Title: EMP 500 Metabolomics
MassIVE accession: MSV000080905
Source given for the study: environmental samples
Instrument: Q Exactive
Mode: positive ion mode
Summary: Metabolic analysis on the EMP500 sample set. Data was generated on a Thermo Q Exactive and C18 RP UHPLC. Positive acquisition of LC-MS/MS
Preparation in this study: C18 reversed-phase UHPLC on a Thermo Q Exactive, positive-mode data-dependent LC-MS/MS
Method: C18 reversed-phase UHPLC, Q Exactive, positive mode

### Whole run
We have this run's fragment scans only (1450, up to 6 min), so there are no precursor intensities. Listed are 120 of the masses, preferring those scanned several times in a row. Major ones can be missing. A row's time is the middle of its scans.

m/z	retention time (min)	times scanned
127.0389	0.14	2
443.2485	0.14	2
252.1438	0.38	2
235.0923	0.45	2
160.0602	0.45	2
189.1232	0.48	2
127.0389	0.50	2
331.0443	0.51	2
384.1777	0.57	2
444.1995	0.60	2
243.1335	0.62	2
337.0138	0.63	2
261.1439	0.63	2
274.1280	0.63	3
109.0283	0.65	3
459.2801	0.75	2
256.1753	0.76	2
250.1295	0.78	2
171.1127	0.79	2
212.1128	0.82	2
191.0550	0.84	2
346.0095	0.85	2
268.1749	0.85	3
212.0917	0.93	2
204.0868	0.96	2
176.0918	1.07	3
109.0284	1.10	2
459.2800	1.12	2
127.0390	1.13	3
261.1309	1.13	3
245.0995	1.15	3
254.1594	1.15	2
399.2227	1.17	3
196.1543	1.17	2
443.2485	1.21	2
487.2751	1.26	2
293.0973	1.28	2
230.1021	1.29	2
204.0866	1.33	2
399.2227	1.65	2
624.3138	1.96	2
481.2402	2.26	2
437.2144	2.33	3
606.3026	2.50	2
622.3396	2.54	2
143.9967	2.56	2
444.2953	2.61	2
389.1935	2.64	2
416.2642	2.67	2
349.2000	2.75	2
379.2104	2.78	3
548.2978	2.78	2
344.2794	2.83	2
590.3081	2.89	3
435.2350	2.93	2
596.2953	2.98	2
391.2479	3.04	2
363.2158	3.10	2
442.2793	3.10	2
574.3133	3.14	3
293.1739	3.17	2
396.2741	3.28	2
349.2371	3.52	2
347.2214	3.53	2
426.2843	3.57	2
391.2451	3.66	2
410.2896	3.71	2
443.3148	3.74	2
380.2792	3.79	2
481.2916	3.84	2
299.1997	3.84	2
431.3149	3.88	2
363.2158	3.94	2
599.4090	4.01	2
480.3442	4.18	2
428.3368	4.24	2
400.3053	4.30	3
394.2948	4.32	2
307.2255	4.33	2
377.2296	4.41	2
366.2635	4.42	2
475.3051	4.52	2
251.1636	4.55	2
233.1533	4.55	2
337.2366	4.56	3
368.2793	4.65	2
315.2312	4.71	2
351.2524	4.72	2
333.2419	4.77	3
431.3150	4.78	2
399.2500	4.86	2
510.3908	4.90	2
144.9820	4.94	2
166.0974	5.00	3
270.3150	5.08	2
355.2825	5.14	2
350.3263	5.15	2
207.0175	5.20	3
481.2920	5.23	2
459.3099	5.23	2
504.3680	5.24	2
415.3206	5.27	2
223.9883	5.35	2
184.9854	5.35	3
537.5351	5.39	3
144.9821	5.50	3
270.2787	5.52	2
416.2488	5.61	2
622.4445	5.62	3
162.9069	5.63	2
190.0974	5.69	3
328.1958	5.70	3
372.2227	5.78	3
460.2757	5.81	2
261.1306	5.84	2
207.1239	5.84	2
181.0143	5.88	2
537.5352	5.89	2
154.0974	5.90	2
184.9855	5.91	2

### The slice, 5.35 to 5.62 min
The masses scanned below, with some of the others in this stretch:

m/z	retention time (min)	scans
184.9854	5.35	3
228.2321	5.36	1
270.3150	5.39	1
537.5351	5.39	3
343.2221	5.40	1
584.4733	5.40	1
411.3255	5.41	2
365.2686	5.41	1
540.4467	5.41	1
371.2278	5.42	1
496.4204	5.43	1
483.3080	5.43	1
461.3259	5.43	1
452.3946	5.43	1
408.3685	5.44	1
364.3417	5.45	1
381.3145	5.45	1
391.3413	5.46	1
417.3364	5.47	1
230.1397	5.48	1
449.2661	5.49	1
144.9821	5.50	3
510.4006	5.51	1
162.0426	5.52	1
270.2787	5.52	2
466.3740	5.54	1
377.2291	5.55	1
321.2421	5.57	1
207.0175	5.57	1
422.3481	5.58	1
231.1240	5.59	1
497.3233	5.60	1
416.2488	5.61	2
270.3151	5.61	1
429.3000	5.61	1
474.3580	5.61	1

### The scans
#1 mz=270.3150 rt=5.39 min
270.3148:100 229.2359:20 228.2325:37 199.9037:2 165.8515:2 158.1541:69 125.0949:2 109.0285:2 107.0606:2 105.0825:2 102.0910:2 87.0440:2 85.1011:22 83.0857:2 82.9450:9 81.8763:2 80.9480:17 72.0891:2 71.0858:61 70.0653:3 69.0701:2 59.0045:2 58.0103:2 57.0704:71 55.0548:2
Best ion formula, uncertain: C18H40N+. Estimated probability 0.53.
Assigned peaks:
  57.0704 C4H9+
  71.0858 C5H11+ loss of C13H29N
  85.1011 C6H13+ loss of C12H27N
  270.3148 precursor

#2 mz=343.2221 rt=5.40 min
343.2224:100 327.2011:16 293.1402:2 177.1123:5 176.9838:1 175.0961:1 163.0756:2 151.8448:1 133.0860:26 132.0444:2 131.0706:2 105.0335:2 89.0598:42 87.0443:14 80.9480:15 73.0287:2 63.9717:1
Fragments with one fitting formula: 133.0860 C6H13O3+, 131.0706 C6H11O3+, 89.0598 C4H9O2+, 87.0443 C4H7O2+. Possible markers: 133.0860 (polyethylene glycol unit), 89.0598 (polyethylene glycol unit). No formula scored well. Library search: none.

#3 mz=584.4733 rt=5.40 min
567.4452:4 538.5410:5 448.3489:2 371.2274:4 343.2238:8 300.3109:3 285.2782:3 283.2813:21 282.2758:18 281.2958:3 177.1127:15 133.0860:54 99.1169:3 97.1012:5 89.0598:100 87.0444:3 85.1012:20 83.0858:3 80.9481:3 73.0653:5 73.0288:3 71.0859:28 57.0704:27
Tentatively CCCCCCCCCCCCCCOCCOCCOCCOCCOCCOCCOCCOCCO or a related isomer (C30H62O9, [M+NH4]+). Estimated probability 0.58.
Assigned peaks:
  57.0704 C4H9+
  71.0859 C5H11+
  73.0653 C4H9O+
  85.1012 C6H13+
  89.0598 C4H9O2+
  97.1012 C7H13+
  133.0860 C6H13O3+
  177.1127 C8H17O4+
  371.2274 C16H35O9+

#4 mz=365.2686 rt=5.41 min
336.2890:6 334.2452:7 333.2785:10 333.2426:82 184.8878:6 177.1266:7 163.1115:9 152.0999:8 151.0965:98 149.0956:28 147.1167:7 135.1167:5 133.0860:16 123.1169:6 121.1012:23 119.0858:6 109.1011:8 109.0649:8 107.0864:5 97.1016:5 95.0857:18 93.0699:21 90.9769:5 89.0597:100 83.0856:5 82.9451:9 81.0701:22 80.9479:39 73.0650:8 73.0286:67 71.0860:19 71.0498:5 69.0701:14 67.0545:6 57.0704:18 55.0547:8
Likely formula C22H36O4 ([M+H]+, ion C22H37O4+). Estimated probability 0.72.
Assigned peaks:
  55.0547 C4H7+
  57.0704 C4H9+
  67.0545 C5H7+
  69.0701 C5H9+
  71.0498 C4H7O+
  71.0860 C5H11+
  73.0286 C3H5O2+
  73.0650 C4H9O+
  81.0701 C6H9+
  83.0856 C6H11+
  93.0699 C7H9+
  95.0857 C7H11+
  97.1016 C7H13+
  107.0864 C8H11+
  109.0649 C7H9O+
  109.1011 C8H13+
  119.0858 C9H11+
  121.1012 C9H13+
  123.1169 C9H15+
  135.1167 C10H15+
  147.1167 C11H15+
  149.0956 C10H13O+
  151.0965 C6H15O4+
  163.1115 C11H15O+
  177.1266 C12H17O+ loss of C10H20O3
  333.2426 C21H33O3+ loss of CH4O

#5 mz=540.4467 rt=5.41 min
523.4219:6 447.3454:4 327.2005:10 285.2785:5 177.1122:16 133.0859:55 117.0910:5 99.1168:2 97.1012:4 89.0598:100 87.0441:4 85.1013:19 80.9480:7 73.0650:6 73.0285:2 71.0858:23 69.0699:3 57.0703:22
Tentatively CCCCCCCCCCCCCCOCCOCCOCCOCCOCCOCCOCCO or a related isomer (C28H58O8, [M+NH4]+). Estimated probability 0.60. Likely class: Organooxygen compounds.
Assigned peaks:
  57.0703 C4H9+
  71.0858 C5H11+
  73.0650 C4H9O+
  85.1013 C6H13+
  117.0910 C6H13O2+
  285.2785 C18H37O2+
  327.2005 C14H31O8+
  523.4219 C28H59O8+ loss of NH3

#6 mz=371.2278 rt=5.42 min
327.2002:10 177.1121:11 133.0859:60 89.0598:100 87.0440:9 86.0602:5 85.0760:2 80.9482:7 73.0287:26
[M+H]+ of C16H34O9, probably Octaethylene glycol, OCCOCCOCCOCCOCCOCCOCCOCCO. Estimated probability 0.90. Likely class: Organooxygen compounds.
Chance of each structure for C16H34O9 [M+H]+:
  90% Octaethylene glycol, OCCOCCOCCOCCOCCOCCOCCOCCO
  10% none of these
Assigned peaks:
  73.0287 C3H5O2+
  87.0440 C4H7O2+
  89.0598 C4H9O2+ (*CCOCCO)
  133.0859 C6H13O3+ (*CCOCCOCCO)
  177.1121 C8H17O4+ (*CCOCCOCCOCCO)
  327.2002 C14H31O8+ loss of C2H4O

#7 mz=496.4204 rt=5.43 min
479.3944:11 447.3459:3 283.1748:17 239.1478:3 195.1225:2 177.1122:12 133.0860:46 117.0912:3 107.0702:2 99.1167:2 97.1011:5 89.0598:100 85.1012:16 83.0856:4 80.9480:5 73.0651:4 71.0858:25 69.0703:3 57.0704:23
Tentatively 3,6,9,12,15,18-Hexaoxadotriacontan-1-ol, CCCCCCCCCCCCCCOCCOCCOCCOCCOCCOCCO or a related isomer (C26H54O7, [M+NH4]+). Estimated probability 0.59. Likely class: Organooxygen compounds.
Assigned peaks:
  57.0704 C4H9+
  71.0858 C5H11+
  73.0651 C4H9O+
  85.1012 C6H13+
  97.1011 C7H13+
  283.1748 C12H27O7+
  479.3944 C26H55O7+ loss of NH3

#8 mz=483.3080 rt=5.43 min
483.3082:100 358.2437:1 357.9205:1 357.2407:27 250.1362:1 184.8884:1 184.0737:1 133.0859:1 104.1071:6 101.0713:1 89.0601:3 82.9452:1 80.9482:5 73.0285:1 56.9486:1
Likely formula C28H44O5 ([M+Na]+, ion C28H44NaO5+). Another ion of the same compound would help confirm this. Estimated probability 0.75.
Assigned peaks:
  73.0285 C3H5O2+
  483.3082 precursor

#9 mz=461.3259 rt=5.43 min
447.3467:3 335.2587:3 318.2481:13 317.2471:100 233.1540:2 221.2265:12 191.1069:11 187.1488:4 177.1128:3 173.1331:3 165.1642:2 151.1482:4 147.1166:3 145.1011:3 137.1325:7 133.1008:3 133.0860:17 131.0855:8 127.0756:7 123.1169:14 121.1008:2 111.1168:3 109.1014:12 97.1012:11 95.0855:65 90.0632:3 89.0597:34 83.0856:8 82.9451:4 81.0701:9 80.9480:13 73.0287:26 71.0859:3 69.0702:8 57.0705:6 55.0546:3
Comes out with scan 8, and together they fit one molecule, C28H44O5, as [M+Na]+ there and [M+H]+ here. So this ion is probably C28H45O5+.
Chance of each structure for C28H44O5 [M+H]+:
  37% Chaxine D, CC(C)C(C)CCC(C)C1CCC2C(=CC(=O)OC3(C)CCC(O)CC3=O)C(=O)CCC21C
  63% none of these
Assigned peaks:
  57.0705 C4H9+
  69.0702 C5H9+
  73.0287 C3H5O2+
  81.0701 C6H9+
  83.0856 C6H11+
  95.0855 C7H11+
  97.1012 C7H13+
  109.1014 C8H13+
  123.1169 C9H15+
  127.0756 C7H11O2+
  131.0855 C10H11+
  137.1325 C10H17+
  191.1069 C12H15O2+
  221.2265 C16H29+
  317.2471 C21H33O2+ loss of C7H12O3

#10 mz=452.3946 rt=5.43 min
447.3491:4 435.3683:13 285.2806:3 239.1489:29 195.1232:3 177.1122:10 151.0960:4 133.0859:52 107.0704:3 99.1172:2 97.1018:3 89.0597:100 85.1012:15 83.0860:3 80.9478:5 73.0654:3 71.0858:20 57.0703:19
[M+NH4]+ of C24H50O6; probably CCCCCCCCCCCCCCOCCOCCOCCOCCOCCO or a near isomer. Estimated probability 0.73. Likely class: Organooxygen compounds.
Assigned peaks:
  57.0703 C4H9+
  71.0858 C5H11+
  85.1012 C6H13+
  239.1489 C10H23O6+
  435.3683 C24H51O6+ loss of NH3

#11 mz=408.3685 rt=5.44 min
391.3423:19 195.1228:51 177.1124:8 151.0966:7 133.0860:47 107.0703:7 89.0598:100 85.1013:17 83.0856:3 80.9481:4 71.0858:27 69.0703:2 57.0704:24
Tentatively 2-[2-[2-(2-tetradecoxyethoxy)ethoxy]ethoxy]ethanol, CCCCCCCCCCCCCCOCCOCCOCCOCCO or a related isomer (C22H46O5, [M+NH4]+). Estimated probability 0.57. Likely class: Organooxygen compounds.
Assigned peaks:
  57.0704 C4H9+
  71.0858 C5H11+
  85.1013 C6H13+
  107.0703 C4H11O3+
  151.0966 C6H15O4+
  195.1228 C8H19O5+
  391.3423 C22H47O5+ loss of NH3

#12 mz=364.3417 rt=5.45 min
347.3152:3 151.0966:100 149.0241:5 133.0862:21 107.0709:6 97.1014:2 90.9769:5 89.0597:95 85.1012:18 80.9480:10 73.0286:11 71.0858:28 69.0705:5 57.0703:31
[M+NH4]+ of C20H42O4; probably 2-[2-(2-tetradecoxyethoxy)ethoxy]ethanol, CCCCCCCCCCCCCCOCCOCCOCCO or a near isomer. Estimated probability 0.71. Likely class: Organooxygen compounds.
Assigned peaks:
  57.0703 C4H9+
  69.0705 C5H9+
  71.0858 C5H11+
  73.0286 C3H5O2+
  85.1012 C6H13+
  107.0709 C4H11O3+
  151.0966 C6H15O4+

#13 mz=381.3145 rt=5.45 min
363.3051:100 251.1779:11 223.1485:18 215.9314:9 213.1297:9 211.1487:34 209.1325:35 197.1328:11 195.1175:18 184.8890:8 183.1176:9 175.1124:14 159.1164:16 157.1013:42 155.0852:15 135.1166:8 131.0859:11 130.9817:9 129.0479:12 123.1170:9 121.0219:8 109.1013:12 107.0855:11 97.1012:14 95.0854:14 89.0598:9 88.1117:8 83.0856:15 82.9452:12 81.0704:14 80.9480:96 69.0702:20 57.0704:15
Mass differences fit H2O to 363.3051. Fragments with one fitting formula: 159.1164 C12H15+, 157.1013 C12H13+, 155.0852 C12H11+, 135.1166 C10H15+, 131.0859 C10H11+, 123.1170 C9H15+, 109.1013 C8H13+, 107.0855 C8H11+, 97.1012 C7H13+, 95.0854 C7H11+, 89.0598 C4H9O2+, 88.1117 C5H14N+, 83.0856 C6H11+, 81.0704 C6H9+, 69.0702 C5H9+, 57.0704 C4H9+. No formula scored well. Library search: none.

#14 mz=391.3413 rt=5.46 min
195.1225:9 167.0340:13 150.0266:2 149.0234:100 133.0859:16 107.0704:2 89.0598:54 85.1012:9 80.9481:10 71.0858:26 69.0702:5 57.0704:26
Appears at about the same time as scan 11, and the two masses fit one molecule, C22H46O5, as [M+NH4]+ there and [M+H]+ here. So this ion is probably C22H47O5+.

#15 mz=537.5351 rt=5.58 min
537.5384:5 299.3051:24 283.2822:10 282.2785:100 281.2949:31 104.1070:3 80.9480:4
Tentatively N-[2-(hexadecanoylamino)ethyl]hexadecanamide, CCCCCCCCCCCCCCCC(=O)NCCNC(=O)CCCCCCCCCCCCCCC or a related isomer (C34H68N2O2, [M+H]+). Estimated probability 0.68. Likely class: Fatty Acyls.
Assigned peaks:
  281.2949 C18H37N2+
  282.2785 C18H36NO+
  299.3051 C18H39N2O+
  537.5384 precursor

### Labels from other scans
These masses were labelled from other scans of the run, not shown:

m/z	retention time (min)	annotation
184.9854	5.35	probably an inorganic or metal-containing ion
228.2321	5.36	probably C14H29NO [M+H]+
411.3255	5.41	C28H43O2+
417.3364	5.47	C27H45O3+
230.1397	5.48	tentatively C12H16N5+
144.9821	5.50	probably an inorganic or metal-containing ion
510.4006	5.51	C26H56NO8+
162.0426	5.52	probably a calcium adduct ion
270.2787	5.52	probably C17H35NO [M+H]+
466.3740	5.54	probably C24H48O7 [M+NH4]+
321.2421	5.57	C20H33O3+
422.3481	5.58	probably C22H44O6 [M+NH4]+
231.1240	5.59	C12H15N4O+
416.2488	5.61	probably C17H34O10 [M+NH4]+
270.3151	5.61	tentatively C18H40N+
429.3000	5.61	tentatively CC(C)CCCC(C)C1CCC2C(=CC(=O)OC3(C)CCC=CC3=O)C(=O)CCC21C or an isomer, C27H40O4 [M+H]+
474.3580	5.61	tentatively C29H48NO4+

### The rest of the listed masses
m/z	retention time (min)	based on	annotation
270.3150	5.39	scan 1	tentatively C18H40N+
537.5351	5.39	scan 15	tentatively N-[2-(hexadecanoylamino)ethyl]hexadecanamide or an isomer, C34H68N2O2 [M+H]+, usually a lab contaminant
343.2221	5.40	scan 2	not assigned
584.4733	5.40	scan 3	tentatively CCCCCCCCCCCCCCOCCOCCOCCOCCOCCOCCOCCOCCO or an isomer, C30H62O9 [M+NH4]+, usually a lab contaminant
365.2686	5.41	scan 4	probably C22H36O4 [M+H]+
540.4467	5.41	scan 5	tentatively CCCCCCCCCCCCCCOCCOCCOCCOCCOCCOCCOCCO or an isomer, C28H58O8 [M+NH4]+, usually a lab contaminant
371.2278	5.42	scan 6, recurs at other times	likely Octaethylene glycol, C16H34O9 [M+H]+, usually a lab contaminant (perhaps background, or a peak's tail)
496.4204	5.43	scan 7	tentatively 3,6,9,12,15,18-Hexaoxadotriacontan-1-ol or an isomer, C26H54O7 [M+NH4]+, usually a lab contaminant
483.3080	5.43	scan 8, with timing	probably [M+Na]+ of the molecule that gives 461.3259 (C28H44O5)
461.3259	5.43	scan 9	probably C28H44O5 [M+H]+
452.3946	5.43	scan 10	likely CCCCCCCCCCCCCCOCCOCCOCCOCCOCCO or an isomer, C24H50O6 [M+NH4]+, usually a lab contaminant
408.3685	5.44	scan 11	tentatively 2-[2-[2-(2-tetradecoxyethoxy)ethoxy]ethoxy]ethanol or an isomer, C22H46O5 [M+NH4]+, usually a lab contaminant
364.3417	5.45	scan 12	likely 2-[2-(2-tetradecoxyethoxy)ethoxy]ethanol or an isomer, C20H42O4 [M+NH4]+, usually a lab contaminant
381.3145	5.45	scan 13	not assigned
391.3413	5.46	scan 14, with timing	probably [M+H]+ of the molecule that gives 408.3685 (C22H46O5), usually a lab contaminant
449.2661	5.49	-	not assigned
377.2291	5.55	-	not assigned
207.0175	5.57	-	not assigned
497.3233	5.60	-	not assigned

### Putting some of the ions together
- At 5.43 min, 2 masses probably come from one molecule, C28H44O5: 461.3259 [M+H]+ and 483.3080 [M+Na]+.
- At 5.44 min, 2 masses probably come from one molecule, tentatively 2-[2-[2-(2-tetradecoxyethoxy)ethoxy]ethoxy]ethanol or an isomer (C22H46O5), usually a lab contaminant: 408.3685 [M+NH4]+ and 391.3413 [M+H]+.